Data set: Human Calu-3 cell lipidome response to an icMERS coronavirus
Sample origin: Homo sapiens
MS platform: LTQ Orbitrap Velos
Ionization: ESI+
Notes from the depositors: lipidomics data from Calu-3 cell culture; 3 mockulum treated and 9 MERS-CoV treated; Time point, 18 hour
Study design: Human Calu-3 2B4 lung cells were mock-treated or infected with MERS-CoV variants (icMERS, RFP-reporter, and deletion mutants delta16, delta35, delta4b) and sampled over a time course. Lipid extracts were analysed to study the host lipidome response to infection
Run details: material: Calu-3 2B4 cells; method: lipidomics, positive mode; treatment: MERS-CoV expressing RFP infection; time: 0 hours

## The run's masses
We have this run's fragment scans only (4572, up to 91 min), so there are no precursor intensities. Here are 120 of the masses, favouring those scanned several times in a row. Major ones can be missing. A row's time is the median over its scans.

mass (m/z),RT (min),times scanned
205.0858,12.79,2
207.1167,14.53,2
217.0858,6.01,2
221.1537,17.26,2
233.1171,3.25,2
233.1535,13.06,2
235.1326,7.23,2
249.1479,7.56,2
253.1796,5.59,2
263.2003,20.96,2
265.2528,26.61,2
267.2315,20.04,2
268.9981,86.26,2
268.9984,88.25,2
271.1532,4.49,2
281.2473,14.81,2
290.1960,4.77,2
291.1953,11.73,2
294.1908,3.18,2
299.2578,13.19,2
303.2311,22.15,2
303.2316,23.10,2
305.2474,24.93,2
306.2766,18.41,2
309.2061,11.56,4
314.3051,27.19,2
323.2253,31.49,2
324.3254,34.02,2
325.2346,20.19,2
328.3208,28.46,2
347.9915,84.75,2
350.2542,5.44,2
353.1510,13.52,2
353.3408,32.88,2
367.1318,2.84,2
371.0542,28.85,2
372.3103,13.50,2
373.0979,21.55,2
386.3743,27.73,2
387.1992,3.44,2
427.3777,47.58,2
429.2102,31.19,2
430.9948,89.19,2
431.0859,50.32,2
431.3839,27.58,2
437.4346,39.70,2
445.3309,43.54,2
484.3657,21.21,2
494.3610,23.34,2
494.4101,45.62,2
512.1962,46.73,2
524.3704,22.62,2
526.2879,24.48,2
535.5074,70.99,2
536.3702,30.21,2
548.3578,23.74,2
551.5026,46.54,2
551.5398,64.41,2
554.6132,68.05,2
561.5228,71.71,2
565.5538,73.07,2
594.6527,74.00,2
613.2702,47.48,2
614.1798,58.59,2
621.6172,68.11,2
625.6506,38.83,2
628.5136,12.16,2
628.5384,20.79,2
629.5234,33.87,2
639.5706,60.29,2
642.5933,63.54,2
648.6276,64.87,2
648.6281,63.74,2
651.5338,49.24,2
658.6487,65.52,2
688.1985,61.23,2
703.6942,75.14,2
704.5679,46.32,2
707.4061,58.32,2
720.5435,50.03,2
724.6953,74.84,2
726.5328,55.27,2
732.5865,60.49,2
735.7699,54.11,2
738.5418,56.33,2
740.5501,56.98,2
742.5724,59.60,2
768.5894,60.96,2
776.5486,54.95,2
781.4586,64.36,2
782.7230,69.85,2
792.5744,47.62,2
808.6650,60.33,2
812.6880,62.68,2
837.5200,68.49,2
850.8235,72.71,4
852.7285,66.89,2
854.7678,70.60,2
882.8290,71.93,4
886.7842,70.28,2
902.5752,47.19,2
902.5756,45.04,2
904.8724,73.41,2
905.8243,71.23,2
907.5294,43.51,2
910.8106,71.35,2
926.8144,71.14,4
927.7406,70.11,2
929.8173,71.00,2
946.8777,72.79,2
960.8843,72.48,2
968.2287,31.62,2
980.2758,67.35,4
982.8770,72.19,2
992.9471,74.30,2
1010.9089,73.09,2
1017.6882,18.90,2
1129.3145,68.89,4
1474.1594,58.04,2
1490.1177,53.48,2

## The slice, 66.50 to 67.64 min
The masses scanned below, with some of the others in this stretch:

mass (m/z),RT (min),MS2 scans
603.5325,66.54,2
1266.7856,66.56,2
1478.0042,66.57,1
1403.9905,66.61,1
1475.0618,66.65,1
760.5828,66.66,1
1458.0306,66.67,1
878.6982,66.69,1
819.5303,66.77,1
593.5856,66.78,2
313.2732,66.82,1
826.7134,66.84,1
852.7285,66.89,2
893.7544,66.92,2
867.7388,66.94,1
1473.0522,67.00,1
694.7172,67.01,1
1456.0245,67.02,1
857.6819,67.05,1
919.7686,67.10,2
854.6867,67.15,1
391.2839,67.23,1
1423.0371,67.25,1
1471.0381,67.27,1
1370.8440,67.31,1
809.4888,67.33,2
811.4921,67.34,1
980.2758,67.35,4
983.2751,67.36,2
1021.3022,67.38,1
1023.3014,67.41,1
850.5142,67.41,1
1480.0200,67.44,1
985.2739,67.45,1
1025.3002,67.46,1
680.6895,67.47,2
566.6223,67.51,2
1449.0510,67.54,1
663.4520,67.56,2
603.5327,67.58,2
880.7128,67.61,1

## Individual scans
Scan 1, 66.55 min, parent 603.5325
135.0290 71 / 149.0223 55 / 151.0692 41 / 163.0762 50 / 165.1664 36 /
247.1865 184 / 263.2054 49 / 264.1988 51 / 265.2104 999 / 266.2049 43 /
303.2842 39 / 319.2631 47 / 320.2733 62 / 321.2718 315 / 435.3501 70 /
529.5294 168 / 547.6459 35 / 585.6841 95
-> The ion is C39H71O4+. A better scan would help confirm this.

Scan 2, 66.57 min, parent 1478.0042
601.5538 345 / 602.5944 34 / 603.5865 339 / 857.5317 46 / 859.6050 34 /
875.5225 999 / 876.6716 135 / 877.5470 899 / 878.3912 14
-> Tentative composition C81H148NaO17P2+. A better scan would help confirm this. Some main peaks are unassigned, so the spectrum may be mixed.

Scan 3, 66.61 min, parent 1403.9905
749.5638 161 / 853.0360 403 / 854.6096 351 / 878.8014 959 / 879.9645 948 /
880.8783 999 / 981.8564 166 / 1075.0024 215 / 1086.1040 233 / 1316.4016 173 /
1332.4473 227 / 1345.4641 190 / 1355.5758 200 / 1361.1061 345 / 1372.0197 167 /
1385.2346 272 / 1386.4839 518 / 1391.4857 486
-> Tentative composition C75H146NaO17P2+. Some main peaks are unassigned, so the spectrum may be mixed.

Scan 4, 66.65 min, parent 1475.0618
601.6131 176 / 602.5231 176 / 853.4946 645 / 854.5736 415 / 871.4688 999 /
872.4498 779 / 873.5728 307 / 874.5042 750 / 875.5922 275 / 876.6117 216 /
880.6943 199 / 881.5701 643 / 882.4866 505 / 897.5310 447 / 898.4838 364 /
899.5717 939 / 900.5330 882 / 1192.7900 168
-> Tentative composition C81H152NO17P2+. What was isolated is the M+2 isotope of that ion.

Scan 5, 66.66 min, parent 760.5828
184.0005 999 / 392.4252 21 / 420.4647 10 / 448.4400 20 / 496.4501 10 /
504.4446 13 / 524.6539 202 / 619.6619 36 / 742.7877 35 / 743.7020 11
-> Tentatively the lipid PC 34:1 (C42H82NO8P, [M+H]+). (p = 0.69).
Peaks: 184.0005 C3H7NO6P+

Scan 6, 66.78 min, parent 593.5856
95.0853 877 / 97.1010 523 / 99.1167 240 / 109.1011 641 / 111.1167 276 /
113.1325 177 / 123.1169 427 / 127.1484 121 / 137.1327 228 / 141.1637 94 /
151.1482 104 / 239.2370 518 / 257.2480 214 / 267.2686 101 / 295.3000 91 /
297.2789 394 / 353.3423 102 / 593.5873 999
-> Tentative composition C39H77O3+. A better scan would help confirm this. (p = 0.68).
Peaks: 593.5873 C39H77O3+ (precursor) | 353.3423 C23H45O2+ | 297.2789 C19H37O2+ | 295.3000 C20H39O+ | 267.2686 C18H35O+ | 257.2480 C16H33O2+ | 239.2370 C16H31O+ | 151.1482 C11H19+ | 141.1637 C10H21+ | 137.1327 C10H17+ | 127.1484 C9H19+ | 123.1169 C9H15+ | 113.1325 C8H17+ | 111.1167 C8H15+ | 109.1011 C8H13+ | 99.1167 C7H15+ | 97.1010 C7H13+ | 95.0853 C7H11+

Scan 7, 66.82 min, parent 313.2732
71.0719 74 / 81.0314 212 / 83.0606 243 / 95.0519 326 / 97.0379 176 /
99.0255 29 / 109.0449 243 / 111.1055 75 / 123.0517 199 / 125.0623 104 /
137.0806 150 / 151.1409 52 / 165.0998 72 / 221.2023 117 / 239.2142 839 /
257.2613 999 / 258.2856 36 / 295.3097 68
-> The ion is C19H37O3+. A better scan would help confirm this.

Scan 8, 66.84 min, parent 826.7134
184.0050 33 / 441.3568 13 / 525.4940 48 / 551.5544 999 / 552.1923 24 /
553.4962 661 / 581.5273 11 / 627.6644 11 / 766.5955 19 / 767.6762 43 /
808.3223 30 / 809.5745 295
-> The ion is C49H96NO8+. A better scan would help confirm this. Some main peaks are unassigned, so the spectrum may be mixed.

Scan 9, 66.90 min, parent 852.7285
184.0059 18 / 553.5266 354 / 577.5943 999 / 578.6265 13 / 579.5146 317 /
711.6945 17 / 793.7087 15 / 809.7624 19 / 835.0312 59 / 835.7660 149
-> Tentative composition C51H98NO8+. A better scan would help confirm this.

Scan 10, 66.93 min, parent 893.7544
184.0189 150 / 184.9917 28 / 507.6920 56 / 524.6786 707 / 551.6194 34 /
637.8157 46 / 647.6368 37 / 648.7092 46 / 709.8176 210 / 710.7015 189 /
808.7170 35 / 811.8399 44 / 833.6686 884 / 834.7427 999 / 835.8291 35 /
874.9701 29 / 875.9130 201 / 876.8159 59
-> Tentative composition C53H101N2O8+. This ion alone may not settle the call.

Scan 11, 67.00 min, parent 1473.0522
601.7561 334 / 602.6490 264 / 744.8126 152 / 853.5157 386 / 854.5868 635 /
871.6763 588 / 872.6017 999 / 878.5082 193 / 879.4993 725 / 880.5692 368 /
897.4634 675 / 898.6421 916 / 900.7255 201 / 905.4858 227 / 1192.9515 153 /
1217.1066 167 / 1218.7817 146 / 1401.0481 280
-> Tentative composition C81H152NO17P2+. Some main peaks are unassigned, so the spectrum may be mixed.

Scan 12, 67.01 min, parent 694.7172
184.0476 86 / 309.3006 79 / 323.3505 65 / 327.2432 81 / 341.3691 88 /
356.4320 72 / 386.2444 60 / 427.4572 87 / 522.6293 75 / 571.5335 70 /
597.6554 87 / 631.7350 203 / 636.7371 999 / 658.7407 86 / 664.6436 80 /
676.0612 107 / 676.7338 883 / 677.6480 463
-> Likely inorganic or metal-containing ion. (p = 0.65)

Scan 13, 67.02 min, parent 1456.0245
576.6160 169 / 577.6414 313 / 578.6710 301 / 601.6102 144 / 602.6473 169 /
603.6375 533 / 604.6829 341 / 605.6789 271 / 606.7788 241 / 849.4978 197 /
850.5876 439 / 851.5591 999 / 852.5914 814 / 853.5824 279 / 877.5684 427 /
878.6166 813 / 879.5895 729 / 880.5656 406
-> Tentative composition C81H149O17P2+. This ion alone may not settle the call. Some main peaks are unassigned, so the spectrum may be mixed.

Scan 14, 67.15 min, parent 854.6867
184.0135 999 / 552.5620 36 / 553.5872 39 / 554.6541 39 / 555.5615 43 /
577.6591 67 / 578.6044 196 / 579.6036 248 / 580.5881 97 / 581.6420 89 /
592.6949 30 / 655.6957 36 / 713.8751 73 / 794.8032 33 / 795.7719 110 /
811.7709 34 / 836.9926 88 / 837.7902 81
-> Tentatively the lipid PC O-40:1 (C48H96NO7P, [M+Na]+). What was isolated is the M+2 isotope of that ion. (p = 0.51)

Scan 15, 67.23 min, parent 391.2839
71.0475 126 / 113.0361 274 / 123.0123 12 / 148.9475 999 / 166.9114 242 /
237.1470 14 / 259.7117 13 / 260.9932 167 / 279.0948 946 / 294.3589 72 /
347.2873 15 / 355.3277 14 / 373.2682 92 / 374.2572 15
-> Tentative composition C24H39O4+. A better scan would help confirm this. Some main peaks are unassigned, so the spectrum may be mixed.

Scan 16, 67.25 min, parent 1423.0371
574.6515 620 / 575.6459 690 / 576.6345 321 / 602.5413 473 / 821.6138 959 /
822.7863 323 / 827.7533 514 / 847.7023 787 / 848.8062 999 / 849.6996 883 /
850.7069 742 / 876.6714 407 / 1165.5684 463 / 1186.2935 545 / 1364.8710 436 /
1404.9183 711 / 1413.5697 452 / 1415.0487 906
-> Tentative composition C77H150NO17P2+. Some main peaks are unassigned, so the spectrum may be mixed.

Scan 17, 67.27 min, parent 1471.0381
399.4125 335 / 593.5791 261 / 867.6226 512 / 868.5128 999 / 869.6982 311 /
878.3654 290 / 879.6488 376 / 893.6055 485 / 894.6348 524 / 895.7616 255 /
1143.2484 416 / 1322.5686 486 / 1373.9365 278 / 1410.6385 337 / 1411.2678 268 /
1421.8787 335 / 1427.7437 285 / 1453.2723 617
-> Tentative composition C81H150NO17P2+. A better scan would help confirm this. Some main peaks are unassigned, so the spectrum may be mixed.

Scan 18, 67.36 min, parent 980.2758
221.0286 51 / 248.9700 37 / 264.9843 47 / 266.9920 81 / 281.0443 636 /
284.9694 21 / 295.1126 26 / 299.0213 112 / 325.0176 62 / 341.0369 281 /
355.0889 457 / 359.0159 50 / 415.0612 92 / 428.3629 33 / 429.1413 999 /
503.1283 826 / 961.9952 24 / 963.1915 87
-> Likely siloxane background ion. A better scan would help confirm this. (p = 0.93)

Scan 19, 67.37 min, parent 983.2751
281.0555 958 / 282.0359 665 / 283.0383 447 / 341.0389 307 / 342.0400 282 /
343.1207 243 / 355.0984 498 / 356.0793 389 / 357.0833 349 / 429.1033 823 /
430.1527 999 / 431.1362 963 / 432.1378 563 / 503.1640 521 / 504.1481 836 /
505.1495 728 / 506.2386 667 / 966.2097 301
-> Likely siloxane background ion. A better scan would help confirm this. (p = 0.93)

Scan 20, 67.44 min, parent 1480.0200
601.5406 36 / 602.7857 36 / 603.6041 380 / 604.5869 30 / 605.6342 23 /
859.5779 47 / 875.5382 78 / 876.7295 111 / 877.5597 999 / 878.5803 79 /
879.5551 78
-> Tentative composition C81H150NaO17P2+. A better scan would help confirm this. Some main peaks are unassigned, so the spectrum may be mixed.

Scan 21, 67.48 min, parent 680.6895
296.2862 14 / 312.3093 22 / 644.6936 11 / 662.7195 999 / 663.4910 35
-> Likely inorganic or metal-containing ion. (p = 0.65)

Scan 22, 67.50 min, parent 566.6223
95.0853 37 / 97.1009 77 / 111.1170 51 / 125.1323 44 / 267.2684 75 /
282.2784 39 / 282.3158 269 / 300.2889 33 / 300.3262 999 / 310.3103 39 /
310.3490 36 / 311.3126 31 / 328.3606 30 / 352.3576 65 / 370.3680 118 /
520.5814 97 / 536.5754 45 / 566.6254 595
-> Tentative composition C38H80NO+. A better scan would help confirm this. (p = 0.71).
Peaks: 566.6254 C38H80NO+ (precursor) | 536.5754 C36H74NO+ (loss of C2H6) | 520.5814 C36H74N+ (loss of C2H6O) | 300.3262 C19H42NO+ | 282.3158 C19H40N+ | 267.2684 C18H35O+ | 125.1323 C9H17+ | 111.1170 C8H15+ | 97.1009 C7H13+

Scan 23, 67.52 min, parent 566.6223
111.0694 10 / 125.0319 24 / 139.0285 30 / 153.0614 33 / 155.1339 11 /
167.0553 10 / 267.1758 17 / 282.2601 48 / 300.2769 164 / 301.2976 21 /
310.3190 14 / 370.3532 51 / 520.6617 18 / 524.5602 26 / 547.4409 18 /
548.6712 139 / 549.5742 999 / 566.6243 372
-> Tentative composition C38H80NO+. A better scan would help confirm this. Some main peaks are unassigned, so the spectrum may be mixed.

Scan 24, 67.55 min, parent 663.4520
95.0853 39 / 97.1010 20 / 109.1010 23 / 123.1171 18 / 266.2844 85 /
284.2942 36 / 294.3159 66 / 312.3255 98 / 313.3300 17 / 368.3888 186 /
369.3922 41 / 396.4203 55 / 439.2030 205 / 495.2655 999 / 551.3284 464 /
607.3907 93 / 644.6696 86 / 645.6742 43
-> Likely Tris(2,4-di-tert-butylphenyl)phosphate, CC(C)(C)c1ccc(OP(=O)(Oc2ccc(C(C)(C)C)cc2C(C)(C)C)Oc2ccc(C(C)(C)C)cc2C(C)(C)C)c(C(C)(C)C)c1 or a close isomer (C42H63O4P, [M+H]+). (p = 0.72). Likely class: Organic phosphoric acids and derivatives.
Structure candidates for C42H63O4P [M+H]+, most likely first: 38% Tris(2,4-di-tert-butylphenyl)phosphate, CC(C)(C)c1ccc(OP(=O)(Oc2ccc(C(C)(C)C)cc2C(C)(C)C)Oc2ccc(C(C)(C)C)cc2C(C)(C)C)c(C(C)(C)C)c1 | 4% tris(3,5-ditert-butylphenyl) phosphate, CC(C)(C)c1cc(OP(=O)(Oc2cc(C(C)(C)C)cc(C(C)(C)C)c2)Oc2cc(C(C)(C)C)cc(C(C)(C)C)c2)cc(C(C)(C)C)c1 | 58% something else
Peaks: 607.3907 C38H56O4P+ (loss of C4H8) | 551.3284 C34H48O4P+ (loss of C8H16) | 495.2655 C30H40O4P+ (loss of C12H24) | 439.2030 C26H32O4P+

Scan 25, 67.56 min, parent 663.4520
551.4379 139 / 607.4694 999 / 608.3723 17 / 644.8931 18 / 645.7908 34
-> The ion is C42H64O4P+. A better scan would help confirm this.

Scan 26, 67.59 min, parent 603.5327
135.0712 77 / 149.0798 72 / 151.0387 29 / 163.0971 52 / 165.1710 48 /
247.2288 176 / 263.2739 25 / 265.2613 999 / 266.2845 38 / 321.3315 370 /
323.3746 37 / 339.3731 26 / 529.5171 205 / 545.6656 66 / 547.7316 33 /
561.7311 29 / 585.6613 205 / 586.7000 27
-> The ion is C39H71O4+. A better scan would help confirm this.

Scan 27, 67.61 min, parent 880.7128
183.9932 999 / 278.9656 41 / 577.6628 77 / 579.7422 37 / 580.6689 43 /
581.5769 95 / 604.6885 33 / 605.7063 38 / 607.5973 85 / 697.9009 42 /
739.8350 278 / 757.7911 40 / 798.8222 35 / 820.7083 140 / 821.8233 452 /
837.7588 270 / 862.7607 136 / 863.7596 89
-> Tentative composition C50H100NNaO7P+. This ion alone may not settle the call.

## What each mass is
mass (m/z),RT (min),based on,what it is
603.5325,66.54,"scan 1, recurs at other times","probably C39H71O4+ (perhaps background, or a peak's tail)"
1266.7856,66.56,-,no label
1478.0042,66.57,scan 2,tentatively C81H148NaO17P2+ (the spectrum may be mixed)
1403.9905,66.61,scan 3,tentatively C75H146NaO17P2+ (the spectrum may be mixed)
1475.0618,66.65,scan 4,perhaps an isotope peak of C81H152NO17P2+
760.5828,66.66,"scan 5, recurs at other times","tentatively PC 34:1, C42H82NO8P [M+H]+ (perhaps background, or a peak's tail)"
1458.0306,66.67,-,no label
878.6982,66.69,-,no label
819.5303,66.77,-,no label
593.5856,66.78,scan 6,tentatively C39H77O3+
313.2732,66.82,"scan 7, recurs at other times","probably C19H37O3+ (perhaps background, or a peak's tail)"
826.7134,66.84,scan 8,probably C49H96NO8+ (the spectrum may be mixed)
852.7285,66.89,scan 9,tentatively C51H98NO8+
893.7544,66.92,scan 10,tentatively C53H101N2O8+
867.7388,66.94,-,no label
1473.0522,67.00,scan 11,tentatively C81H152NO17P2+ (the spectrum may be mixed)
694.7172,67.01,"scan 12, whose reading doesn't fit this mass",no label
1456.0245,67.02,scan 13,tentatively C81H149O17P2+ (the spectrum may be mixed)
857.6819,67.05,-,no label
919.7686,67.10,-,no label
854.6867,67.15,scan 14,perhaps an isotope peak of C48H96NNaO7P+
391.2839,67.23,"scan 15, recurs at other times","tentatively C24H39O4+ (the spectrum may be mixed) (perhaps background, or a peak's tail)"
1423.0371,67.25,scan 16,tentatively C77H150NO17P2+ (the spectrum may be mixed)
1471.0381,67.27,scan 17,tentatively C81H150NO17P2+ (the spectrum may be mixed)
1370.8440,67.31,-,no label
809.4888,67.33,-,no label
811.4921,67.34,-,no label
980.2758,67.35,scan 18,probably a siloxane background ion
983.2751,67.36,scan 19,probably a siloxane background ion
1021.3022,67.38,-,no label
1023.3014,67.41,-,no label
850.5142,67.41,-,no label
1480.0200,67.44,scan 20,tentatively C81H150NaO17P2+ (the spectrum may be mixed)
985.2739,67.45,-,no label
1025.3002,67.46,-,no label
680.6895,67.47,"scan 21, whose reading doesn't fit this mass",no label
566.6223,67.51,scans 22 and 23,tentatively C38H80NO+
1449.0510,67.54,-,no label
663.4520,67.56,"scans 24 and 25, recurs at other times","likely Tris(2,4-di-tert-butylphenyl)phosphate or an isomer, C42H63O4P [M+H]+, usually a lab contaminant (perhaps background, or a peak's tail)"
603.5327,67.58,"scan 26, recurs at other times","probably C39H71O4+ (perhaps background, or a peak's tail)"
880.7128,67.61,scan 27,tentatively C50H100NNaO7P+